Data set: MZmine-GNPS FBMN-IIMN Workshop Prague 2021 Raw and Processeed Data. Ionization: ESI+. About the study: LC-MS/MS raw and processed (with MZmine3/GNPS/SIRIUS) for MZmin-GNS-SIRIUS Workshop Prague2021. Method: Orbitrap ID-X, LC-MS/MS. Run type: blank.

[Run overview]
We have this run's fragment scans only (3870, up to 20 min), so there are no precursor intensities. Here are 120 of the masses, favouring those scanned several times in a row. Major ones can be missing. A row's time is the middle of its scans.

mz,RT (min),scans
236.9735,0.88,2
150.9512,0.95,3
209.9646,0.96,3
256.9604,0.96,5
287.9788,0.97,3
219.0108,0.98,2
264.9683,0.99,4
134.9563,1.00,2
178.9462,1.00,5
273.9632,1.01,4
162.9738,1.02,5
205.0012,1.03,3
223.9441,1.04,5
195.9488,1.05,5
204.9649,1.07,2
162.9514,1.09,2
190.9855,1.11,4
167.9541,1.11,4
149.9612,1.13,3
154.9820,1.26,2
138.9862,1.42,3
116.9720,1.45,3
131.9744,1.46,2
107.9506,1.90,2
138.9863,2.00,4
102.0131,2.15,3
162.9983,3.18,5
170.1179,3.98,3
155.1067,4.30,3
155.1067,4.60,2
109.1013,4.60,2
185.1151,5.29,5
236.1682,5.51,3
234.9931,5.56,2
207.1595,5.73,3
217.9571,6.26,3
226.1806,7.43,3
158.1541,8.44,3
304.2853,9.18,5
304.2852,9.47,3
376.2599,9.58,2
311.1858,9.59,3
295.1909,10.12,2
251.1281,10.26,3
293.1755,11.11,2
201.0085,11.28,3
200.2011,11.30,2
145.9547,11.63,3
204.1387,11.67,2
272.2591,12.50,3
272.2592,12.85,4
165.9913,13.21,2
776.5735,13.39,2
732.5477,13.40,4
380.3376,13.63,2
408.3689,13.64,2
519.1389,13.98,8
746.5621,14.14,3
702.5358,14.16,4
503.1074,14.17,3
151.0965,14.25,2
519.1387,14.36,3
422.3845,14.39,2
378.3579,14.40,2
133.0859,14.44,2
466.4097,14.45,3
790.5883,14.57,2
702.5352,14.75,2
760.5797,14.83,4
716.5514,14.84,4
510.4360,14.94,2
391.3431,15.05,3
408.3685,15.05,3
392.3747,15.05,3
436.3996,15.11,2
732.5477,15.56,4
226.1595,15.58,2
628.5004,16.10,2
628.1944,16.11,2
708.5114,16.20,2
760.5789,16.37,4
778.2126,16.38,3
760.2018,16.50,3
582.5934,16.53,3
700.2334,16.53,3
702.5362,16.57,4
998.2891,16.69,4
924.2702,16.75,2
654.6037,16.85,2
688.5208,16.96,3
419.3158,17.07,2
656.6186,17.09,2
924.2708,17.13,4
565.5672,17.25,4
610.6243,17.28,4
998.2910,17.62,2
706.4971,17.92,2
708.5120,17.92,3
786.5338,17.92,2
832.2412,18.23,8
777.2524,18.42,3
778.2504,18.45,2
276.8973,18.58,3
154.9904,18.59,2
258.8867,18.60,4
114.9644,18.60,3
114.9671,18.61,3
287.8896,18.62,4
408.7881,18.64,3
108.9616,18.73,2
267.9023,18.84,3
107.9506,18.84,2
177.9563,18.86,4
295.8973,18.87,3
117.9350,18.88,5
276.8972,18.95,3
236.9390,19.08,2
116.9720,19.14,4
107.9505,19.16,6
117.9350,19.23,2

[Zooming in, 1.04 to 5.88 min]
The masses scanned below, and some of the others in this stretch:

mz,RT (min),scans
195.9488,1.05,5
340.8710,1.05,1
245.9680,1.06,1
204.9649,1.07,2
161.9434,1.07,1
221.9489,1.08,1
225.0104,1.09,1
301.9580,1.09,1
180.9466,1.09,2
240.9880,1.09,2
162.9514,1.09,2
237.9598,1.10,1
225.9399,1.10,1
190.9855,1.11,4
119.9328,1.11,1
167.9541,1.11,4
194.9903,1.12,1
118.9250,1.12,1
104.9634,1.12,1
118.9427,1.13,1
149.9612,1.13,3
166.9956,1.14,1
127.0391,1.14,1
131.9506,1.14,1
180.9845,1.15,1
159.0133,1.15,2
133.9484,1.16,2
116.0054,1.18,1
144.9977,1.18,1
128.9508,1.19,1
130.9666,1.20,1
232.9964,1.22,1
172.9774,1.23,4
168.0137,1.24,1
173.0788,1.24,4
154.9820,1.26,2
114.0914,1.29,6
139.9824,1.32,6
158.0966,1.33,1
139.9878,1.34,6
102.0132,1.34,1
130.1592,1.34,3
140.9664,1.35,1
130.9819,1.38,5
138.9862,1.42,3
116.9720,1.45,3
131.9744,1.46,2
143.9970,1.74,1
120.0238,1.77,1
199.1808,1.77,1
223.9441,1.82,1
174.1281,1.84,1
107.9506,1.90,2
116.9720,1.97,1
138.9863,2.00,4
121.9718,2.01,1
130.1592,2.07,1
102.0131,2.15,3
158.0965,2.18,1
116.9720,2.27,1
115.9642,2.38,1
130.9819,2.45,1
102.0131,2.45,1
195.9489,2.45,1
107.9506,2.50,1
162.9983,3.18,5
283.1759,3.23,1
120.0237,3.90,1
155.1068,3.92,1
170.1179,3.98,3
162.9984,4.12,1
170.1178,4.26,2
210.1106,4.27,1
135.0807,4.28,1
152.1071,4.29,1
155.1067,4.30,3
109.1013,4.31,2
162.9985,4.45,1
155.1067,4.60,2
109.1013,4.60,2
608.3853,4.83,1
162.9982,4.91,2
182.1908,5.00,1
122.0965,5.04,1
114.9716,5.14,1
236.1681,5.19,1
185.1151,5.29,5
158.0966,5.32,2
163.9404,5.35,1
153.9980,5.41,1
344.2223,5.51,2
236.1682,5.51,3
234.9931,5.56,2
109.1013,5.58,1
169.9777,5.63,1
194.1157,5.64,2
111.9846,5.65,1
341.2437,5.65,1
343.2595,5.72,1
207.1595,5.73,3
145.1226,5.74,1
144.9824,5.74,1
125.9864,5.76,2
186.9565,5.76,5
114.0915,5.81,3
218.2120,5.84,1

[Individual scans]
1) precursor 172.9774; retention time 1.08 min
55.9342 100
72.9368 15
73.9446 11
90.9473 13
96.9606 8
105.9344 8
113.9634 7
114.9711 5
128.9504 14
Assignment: Reads as inorganic or metal-containing ion.

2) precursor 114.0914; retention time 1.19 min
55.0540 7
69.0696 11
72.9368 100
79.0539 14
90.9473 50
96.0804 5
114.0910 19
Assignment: Composition C6H12NO+; not identified further. Some main peaks are unassigned, so the spectrum may be mixed.

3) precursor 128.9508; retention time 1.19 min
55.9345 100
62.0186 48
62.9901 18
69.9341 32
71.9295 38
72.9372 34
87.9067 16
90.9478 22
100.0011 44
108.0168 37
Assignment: Reads as inorganic or metal-containing ion. This scan alone may not settle the call.

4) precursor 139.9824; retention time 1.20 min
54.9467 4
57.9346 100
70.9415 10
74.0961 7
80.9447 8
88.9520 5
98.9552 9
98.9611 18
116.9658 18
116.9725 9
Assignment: Reads as inorganic or metal-containing ion.

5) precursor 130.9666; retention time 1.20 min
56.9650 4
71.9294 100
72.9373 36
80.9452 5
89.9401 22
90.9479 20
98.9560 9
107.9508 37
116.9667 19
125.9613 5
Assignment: Reads as inorganic or metal-containing ion.

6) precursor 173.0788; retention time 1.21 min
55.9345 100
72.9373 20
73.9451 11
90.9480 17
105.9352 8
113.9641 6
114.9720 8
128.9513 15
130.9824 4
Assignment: Reads as inorganic or metal-containing ion.

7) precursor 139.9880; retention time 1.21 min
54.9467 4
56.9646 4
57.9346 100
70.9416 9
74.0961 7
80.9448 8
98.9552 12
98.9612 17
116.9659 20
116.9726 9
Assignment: Reads as inorganic or metal-containing ion.

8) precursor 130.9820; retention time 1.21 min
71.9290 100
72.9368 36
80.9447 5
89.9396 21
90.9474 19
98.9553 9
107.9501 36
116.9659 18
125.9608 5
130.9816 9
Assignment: Reads as inorganic or metal-containing ion.

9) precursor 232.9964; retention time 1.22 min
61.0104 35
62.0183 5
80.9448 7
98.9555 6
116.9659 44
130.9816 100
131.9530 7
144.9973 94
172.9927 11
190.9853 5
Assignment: Reads as inorganic or metal-containing ion.

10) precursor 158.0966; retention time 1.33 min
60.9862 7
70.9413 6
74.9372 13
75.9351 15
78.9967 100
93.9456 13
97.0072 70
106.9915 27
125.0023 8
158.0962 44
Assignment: Ion formula probably C11H12N+. This spectrum alone may not be enough to confirm it. Some main peaks are unassigned, so the spectrum may be mixed.

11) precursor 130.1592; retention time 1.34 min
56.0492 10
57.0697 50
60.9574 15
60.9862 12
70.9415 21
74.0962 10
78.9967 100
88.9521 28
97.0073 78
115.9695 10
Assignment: Ion formula probably C8H20N+. Some main peaks are unassigned, so the spectrum may be mixed.

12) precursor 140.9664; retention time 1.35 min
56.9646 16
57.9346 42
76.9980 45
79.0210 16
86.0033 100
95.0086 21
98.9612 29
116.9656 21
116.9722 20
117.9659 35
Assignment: Reads as inorganic or metal-containing ion.

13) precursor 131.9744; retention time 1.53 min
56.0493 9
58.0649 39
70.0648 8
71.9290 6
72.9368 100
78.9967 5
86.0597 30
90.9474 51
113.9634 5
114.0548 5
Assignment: Reads as inorganic or metal-containing ion.

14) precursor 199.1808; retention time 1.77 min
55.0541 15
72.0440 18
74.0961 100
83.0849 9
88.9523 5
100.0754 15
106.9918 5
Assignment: Ion C11H23N2O+, likely [M+H]+ of C11H22N2O; structure open.
Structure candidates for C11H22N2O [M+H]+, most likely first: 3-cyclohexyl-1,1-diethylurea, CCN(CC)C(=O)NC1CCCCC1: 0.20; not listed: 0.80
Peak formulas, by exact mass: 55.0541 C4H7+; 72.0440 C3H6NO+; 74.0961 C4H12N+; 83.0849 C6H11+; 100.0754 C5H10NO+

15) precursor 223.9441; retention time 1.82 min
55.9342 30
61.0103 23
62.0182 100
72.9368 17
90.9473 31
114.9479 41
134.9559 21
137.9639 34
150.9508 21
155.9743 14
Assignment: Reads as inorganic or metal-containing ion.

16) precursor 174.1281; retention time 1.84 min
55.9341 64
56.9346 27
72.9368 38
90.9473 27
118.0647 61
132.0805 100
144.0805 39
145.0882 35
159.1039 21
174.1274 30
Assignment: Ion C12H16N+, likely [M+H]+ of C12H15N; structure open.
Structure candidates for C12H15N [M+H]+, most likely first: 2,2,4-Trimethyl-1,2-dihydroquinoline, CC1=CC(C)(C)Nc2ccccc21: 0.46; 2,2,3-trimethyl-1H-quinoline, CC1=Cc2ccccc2NC1(C)C: 0.06; not listed: 0.48
Peak formulas, by exact mass: 118.0647 C8H8N+; 132.0805 C9H10N+; 144.0805 C10H10N+; 145.0882 C10H11N+•; 159.1039 C11H13N+•; 174.1274 precursor

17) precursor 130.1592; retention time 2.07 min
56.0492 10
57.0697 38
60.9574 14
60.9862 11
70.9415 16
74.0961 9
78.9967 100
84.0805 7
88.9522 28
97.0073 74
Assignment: Ion formula probably C8H20N+. Some main peaks are unassigned, so the spectrum may be mixed.

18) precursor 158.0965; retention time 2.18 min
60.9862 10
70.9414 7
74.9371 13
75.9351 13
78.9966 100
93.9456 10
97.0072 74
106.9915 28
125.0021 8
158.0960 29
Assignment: Ion formula probably C11H12N+. This spectrum alone may not be enough to confirm it. Some main peaks are unassigned, so the spectrum may be mixed.

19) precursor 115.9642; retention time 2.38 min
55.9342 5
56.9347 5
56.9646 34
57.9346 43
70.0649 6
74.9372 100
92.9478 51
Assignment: Probably not a sample metabolite as such: nickel adduct ion, NiC2H4NO+.

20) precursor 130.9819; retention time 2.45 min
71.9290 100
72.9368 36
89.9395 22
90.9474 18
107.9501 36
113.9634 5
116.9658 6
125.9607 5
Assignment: Reads as inorganic or metal-containing ion.

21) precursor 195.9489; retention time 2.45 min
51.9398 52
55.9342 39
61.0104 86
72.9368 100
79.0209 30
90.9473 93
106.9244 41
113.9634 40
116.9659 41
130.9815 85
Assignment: Reads as inorganic or metal-containing ion.

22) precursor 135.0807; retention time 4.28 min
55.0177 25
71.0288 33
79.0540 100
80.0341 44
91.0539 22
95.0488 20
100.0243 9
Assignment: Composition C9H11O+; not identified further.
Peak formulas, by exact mass: 55.0177 C3H3O+; 79.0540 C6H7+; 91.0539 C7H7+; 95.0488 C6H7O+

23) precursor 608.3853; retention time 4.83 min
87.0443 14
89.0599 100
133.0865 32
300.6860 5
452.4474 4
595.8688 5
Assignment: C26H54O14, seen as [M+NH4]+; assigned to HO-PEG13-OH, OCCOCCOCCOCCOCCOCCOCCOCCOCCOCCOCCOCCOCCO.
Structure candidates for C26H54O14 [M+NH4]+, most likely first: HO-PEG13-OH, OCCOCCOCCOCCOCCOCCOCCOCCOCCOCCOCCOCCOCCO: 0.95; not listed: 0.05
Peak formulas, by exact mass: 87.0443 C4H7O2+; 89.0599 C4H9O2+; 133.0865 C6H13O3+

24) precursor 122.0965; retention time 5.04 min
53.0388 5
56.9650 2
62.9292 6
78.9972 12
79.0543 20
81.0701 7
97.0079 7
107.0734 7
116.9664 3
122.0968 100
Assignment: Composition C8H12N+; not identified further.
Peak formulas, by exact mass: 53.0388 C4H5+; 79.0543 C6H7+; 81.0701 C6H9+; 107.0734 C7H9N+•; 122.0968 precursor

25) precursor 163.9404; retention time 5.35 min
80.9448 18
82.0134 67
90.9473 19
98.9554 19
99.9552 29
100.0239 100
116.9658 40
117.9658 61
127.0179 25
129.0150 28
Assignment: Reads as inorganic or metal-containing ion.

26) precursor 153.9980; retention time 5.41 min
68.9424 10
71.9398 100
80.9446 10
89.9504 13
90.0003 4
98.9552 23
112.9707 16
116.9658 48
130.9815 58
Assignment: Reads as inorganic or metal-containing ion.

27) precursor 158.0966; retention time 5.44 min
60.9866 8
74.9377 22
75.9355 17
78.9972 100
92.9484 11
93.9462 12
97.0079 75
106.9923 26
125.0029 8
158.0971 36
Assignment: Ion formula probably C11H12N+. This spectrum alone may not be enough to confirm it. Some main peaks are unassigned, so the spectrum may be mixed.

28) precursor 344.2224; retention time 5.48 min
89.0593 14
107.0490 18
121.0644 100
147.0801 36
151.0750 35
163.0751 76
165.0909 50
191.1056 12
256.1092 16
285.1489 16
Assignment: Ion formula probably C21H30NO3+.
Peak formulas, by exact mass: 107.0490 C7H7O+; 121.0644 C8H9O+; 147.0801 C10H11O+; 151.0750 C9H11O2+; 163.0751 C10H11O2+; 165.0909 C10H13O2+; 191.1056 C12H15O2+; 256.1092 C16H16O3+•; 285.1489 C18H21O3+

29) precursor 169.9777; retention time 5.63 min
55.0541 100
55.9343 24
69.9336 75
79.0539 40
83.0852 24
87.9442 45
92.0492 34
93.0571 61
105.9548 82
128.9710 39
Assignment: No formula scored well. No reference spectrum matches.

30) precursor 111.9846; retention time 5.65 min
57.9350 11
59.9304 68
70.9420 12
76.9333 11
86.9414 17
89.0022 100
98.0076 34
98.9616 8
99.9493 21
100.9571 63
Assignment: Reads as inorganic or metal-containing ion.

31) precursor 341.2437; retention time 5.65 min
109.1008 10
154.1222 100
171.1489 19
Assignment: Ion C18H33N2O4+, likely [M+H]+ of C18H32N2O4; structure open.
Peak formulas, by exact mass: 109.1008 C8H13+; 154.1222 C9H16NO+; 171.1489 C9H19N2O+

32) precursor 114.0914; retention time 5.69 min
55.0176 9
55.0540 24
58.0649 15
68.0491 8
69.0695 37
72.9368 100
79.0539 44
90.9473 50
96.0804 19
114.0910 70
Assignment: Ion C6H12NO+, likely [M+H]+ of C6H11NO; structure open.

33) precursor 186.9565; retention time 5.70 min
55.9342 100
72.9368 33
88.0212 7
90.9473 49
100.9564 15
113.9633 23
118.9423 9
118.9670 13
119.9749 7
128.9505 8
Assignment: Reads as inorganic or metal-containing ion.

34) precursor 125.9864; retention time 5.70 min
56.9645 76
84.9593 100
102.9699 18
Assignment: Probably not a sample metabolite as such: calcium adduct ion, CaC3H4NO2+.

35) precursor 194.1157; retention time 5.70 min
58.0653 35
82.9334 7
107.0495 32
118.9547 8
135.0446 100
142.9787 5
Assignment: Ion C11H16NO2+, likely [M+H]+ of C11H15NO2; structure open.
Structure candidates for C11H15NO2 [M+H]+, most likely first: Butyl 4-aminobenzoate, CCCCOC(=O)c1ccc(N)cc1: 0.28; pentyl pyridine-4-carboxylate, CCCCCOC(=O)c1ccncc1: 0.05; not listed: 0.67
Peak formulas, by exact mass: 58.0653 C3H8N+; 107.0495 C7H7O+; 135.0446 C8H7O2+

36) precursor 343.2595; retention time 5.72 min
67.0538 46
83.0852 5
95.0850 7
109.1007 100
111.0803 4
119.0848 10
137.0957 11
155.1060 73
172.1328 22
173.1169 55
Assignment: Ion formula probably C18H35N2O4+.
Peak formulas, by exact mass: 67.0538 C5H7+; 83.0852 C6H11+; 95.0850 C7H11+; 109.1007 C8H13+; 111.0803 C7H11O+; 119.0848 C9H11+; 137.0957 C9H13O+; 155.1060 C9H15O2+; 172.1328 C9H18NO2+; 173.1169 C9H17O3+

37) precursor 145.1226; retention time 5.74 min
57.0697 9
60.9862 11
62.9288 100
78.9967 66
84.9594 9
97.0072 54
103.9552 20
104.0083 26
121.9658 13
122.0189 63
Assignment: Ion C8H17O2+, likely [M+H]+ of C8H16O2; structure open. Some main peaks are unassigned, so the spectrum may be mixed.

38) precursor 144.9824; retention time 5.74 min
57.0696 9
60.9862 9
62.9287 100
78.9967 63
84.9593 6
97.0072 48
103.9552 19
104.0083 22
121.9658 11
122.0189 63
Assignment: Reads as inorganic or metal-containing ion.

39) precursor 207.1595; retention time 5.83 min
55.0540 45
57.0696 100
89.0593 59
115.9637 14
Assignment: Likely Triethylene glycol monobutyl ether, CCCCOCCOCCOCCO (C10H22O4, [M+H]+). Likely class: Organooxygen compounds.
Structure candidates for C10H22O4 [M+H]+, most likely first: Triethylene glycol monobutyl ether, CCCCOCCOCCOCCO: 0.75; not listed: 0.25
Peak formulas, by exact mass: 55.0540 C4H7+; 57.0696 C4H9+; 89.0593 C4H9O2+

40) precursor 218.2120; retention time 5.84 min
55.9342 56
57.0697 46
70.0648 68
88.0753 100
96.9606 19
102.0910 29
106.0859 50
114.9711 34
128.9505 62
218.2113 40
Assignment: Composition C12H28NO2+; not identified further.
Structure candidates, most likely first: 2-[2-hydroxyethyl(octyl)amino]ethanol, CCCCCCCCN(CCO)CCO as [M+H]+: 0.34; Dodecanoic acid, CCCCCCCCCCCC(=O)O as [M+NH4]+: 0.25; not listed: 0.41
Peak formulas, by exact mass: 57.0697 C4H9+; 70.0648 C4H8N+; 88.0753 C4H10NO+; 102.0910 C5H12NO+; 106.0859 C4H12NO2+; 218.2113 precursor

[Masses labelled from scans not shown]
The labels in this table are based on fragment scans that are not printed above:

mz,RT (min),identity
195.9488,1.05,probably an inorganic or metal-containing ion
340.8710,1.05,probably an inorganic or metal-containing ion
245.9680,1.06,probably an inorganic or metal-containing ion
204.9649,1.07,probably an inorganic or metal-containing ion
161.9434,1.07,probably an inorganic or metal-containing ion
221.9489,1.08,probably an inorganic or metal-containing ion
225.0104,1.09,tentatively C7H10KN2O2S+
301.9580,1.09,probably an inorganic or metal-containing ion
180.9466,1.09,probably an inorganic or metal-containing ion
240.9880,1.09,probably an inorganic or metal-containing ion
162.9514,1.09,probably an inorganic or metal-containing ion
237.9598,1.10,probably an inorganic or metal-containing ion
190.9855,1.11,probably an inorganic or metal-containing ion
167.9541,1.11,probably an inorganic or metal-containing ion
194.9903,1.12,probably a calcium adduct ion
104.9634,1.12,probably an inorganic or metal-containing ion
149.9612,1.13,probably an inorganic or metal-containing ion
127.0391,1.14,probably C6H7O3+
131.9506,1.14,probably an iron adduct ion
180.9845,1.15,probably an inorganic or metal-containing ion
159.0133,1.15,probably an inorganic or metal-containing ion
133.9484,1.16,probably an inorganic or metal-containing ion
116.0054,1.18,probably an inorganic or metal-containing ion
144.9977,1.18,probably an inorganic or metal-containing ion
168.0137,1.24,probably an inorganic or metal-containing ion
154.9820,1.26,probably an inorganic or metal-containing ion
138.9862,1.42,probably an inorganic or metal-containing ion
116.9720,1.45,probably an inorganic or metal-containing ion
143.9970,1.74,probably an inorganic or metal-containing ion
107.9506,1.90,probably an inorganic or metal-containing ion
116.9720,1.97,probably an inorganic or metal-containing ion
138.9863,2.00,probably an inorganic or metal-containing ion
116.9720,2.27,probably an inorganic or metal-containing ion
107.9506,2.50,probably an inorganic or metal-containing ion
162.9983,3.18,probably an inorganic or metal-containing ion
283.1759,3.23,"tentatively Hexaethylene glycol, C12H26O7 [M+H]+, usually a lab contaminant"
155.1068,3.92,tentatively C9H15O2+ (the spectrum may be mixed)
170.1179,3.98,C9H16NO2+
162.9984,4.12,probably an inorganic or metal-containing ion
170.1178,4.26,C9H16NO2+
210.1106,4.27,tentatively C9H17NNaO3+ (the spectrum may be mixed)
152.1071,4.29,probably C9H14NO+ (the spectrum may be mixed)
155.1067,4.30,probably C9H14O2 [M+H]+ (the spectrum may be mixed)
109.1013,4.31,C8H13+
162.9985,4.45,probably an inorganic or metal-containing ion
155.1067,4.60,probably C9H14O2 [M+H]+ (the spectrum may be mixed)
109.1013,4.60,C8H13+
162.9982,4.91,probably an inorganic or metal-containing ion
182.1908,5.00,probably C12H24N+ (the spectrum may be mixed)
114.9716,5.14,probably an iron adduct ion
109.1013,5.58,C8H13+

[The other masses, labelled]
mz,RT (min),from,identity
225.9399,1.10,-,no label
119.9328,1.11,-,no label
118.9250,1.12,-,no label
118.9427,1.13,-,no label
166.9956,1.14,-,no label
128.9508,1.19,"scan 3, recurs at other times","probably an inorganic or metal-containing ion (perhaps background, or a peak's tail)"
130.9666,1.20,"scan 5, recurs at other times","probably an inorganic or metal-containing ion (perhaps background, or a peak's tail)"
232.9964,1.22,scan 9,probably an inorganic or metal-containing ion
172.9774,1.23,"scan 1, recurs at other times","probably an inorganic or metal-containing ion (perhaps background, or a peak's tail)"
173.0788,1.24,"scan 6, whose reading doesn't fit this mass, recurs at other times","no label (perhaps background, or a peak's tail)"
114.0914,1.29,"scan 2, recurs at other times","probably C6H12NO+ (the spectrum may be mixed) (perhaps background, or a peak's tail)"
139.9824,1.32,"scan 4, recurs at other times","probably an inorganic or metal-containing ion (perhaps background, or a peak's tail)"
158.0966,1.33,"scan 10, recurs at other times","tentatively C11H12N+ (the spectrum may be mixed) (perhaps background, or a peak's tail)"
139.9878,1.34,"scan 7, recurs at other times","probably an inorganic or metal-containing ion (perhaps background, or a peak's tail)"
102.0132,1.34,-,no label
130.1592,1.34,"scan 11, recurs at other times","tentatively C8H20N+ (the spectrum may be mixed) (perhaps background, or a peak's tail)"
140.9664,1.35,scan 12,probably an inorganic or metal-containing ion
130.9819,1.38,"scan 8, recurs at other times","probably an inorganic or metal-containing ion (perhaps background, or a peak's tail)"
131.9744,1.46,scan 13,probably an inorganic or metal-containing ion
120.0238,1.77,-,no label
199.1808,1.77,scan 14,probably C11H22N2O [M+H]+
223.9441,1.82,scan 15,probably an inorganic or metal-containing ion
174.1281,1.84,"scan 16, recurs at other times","probably C12H15N [M+H]+ (perhaps background, or a peak's tail)"
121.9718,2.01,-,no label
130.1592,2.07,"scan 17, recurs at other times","tentatively C8H20N+ (the spectrum may be mixed) (perhaps background, or a peak's tail)"
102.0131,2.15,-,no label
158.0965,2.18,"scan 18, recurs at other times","tentatively C11H12N+ (the spectrum may be mixed) (perhaps background, or a peak's tail)"
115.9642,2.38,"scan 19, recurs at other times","probably a nickel adduct ion (perhaps background, or a peak's tail)"
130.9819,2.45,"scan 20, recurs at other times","probably an inorganic or metal-containing ion (perhaps background, or a peak's tail)"
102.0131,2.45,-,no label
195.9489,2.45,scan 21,probably an inorganic or metal-containing ion
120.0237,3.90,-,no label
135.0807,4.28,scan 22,C9H11O+
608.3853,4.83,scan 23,"HO-PEG13-OH, C26H54O14 [M+NH4]+, usually a lab contaminant"
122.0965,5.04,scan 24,C8H12N+
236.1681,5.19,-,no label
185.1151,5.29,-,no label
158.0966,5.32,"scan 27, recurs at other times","tentatively C11H12N+ (the spectrum may be mixed) (perhaps background, or a peak's tail)"
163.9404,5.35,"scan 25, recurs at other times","probably an inorganic or metal-containing ion (perhaps background, or a peak's tail)"
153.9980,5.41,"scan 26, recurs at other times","probably an inorganic or metal-containing ion (perhaps background, or a peak's tail)"
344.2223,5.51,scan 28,tentatively C21H30NO3+
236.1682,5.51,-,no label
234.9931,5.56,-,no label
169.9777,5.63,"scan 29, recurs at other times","no label (perhaps background, or a peak's tail)"
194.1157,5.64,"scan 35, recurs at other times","probably C11H15NO2 [M+H]+ (perhaps background, or a peak's tail)"
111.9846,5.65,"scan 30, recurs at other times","probably an inorganic or metal-containing ion (perhaps background, or a peak's tail)"
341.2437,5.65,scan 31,probably C18H32N2O4 [M+H]+
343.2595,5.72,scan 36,tentatively C18H35N2O4+
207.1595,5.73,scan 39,"likely Triethylene glycol monobutyl ether, C10H22O4 [M+H]+, usually a lab contaminant"
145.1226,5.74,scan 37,probably C8H16O2 [M+H]+ (the spectrum may be mixed)
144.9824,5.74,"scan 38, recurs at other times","probably an inorganic or metal-containing ion (perhaps background, or a peak's tail)"
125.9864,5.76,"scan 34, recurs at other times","probably a calcium adduct ion (perhaps background, or a peak's tail)"
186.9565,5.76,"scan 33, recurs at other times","probably an inorganic or metal-containing ion (perhaps background, or a peak's tail)"
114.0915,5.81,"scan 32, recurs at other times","probably C6H11NO [M+H]+ (perhaps background, or a peak's tail)"
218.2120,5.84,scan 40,C12H28NO2+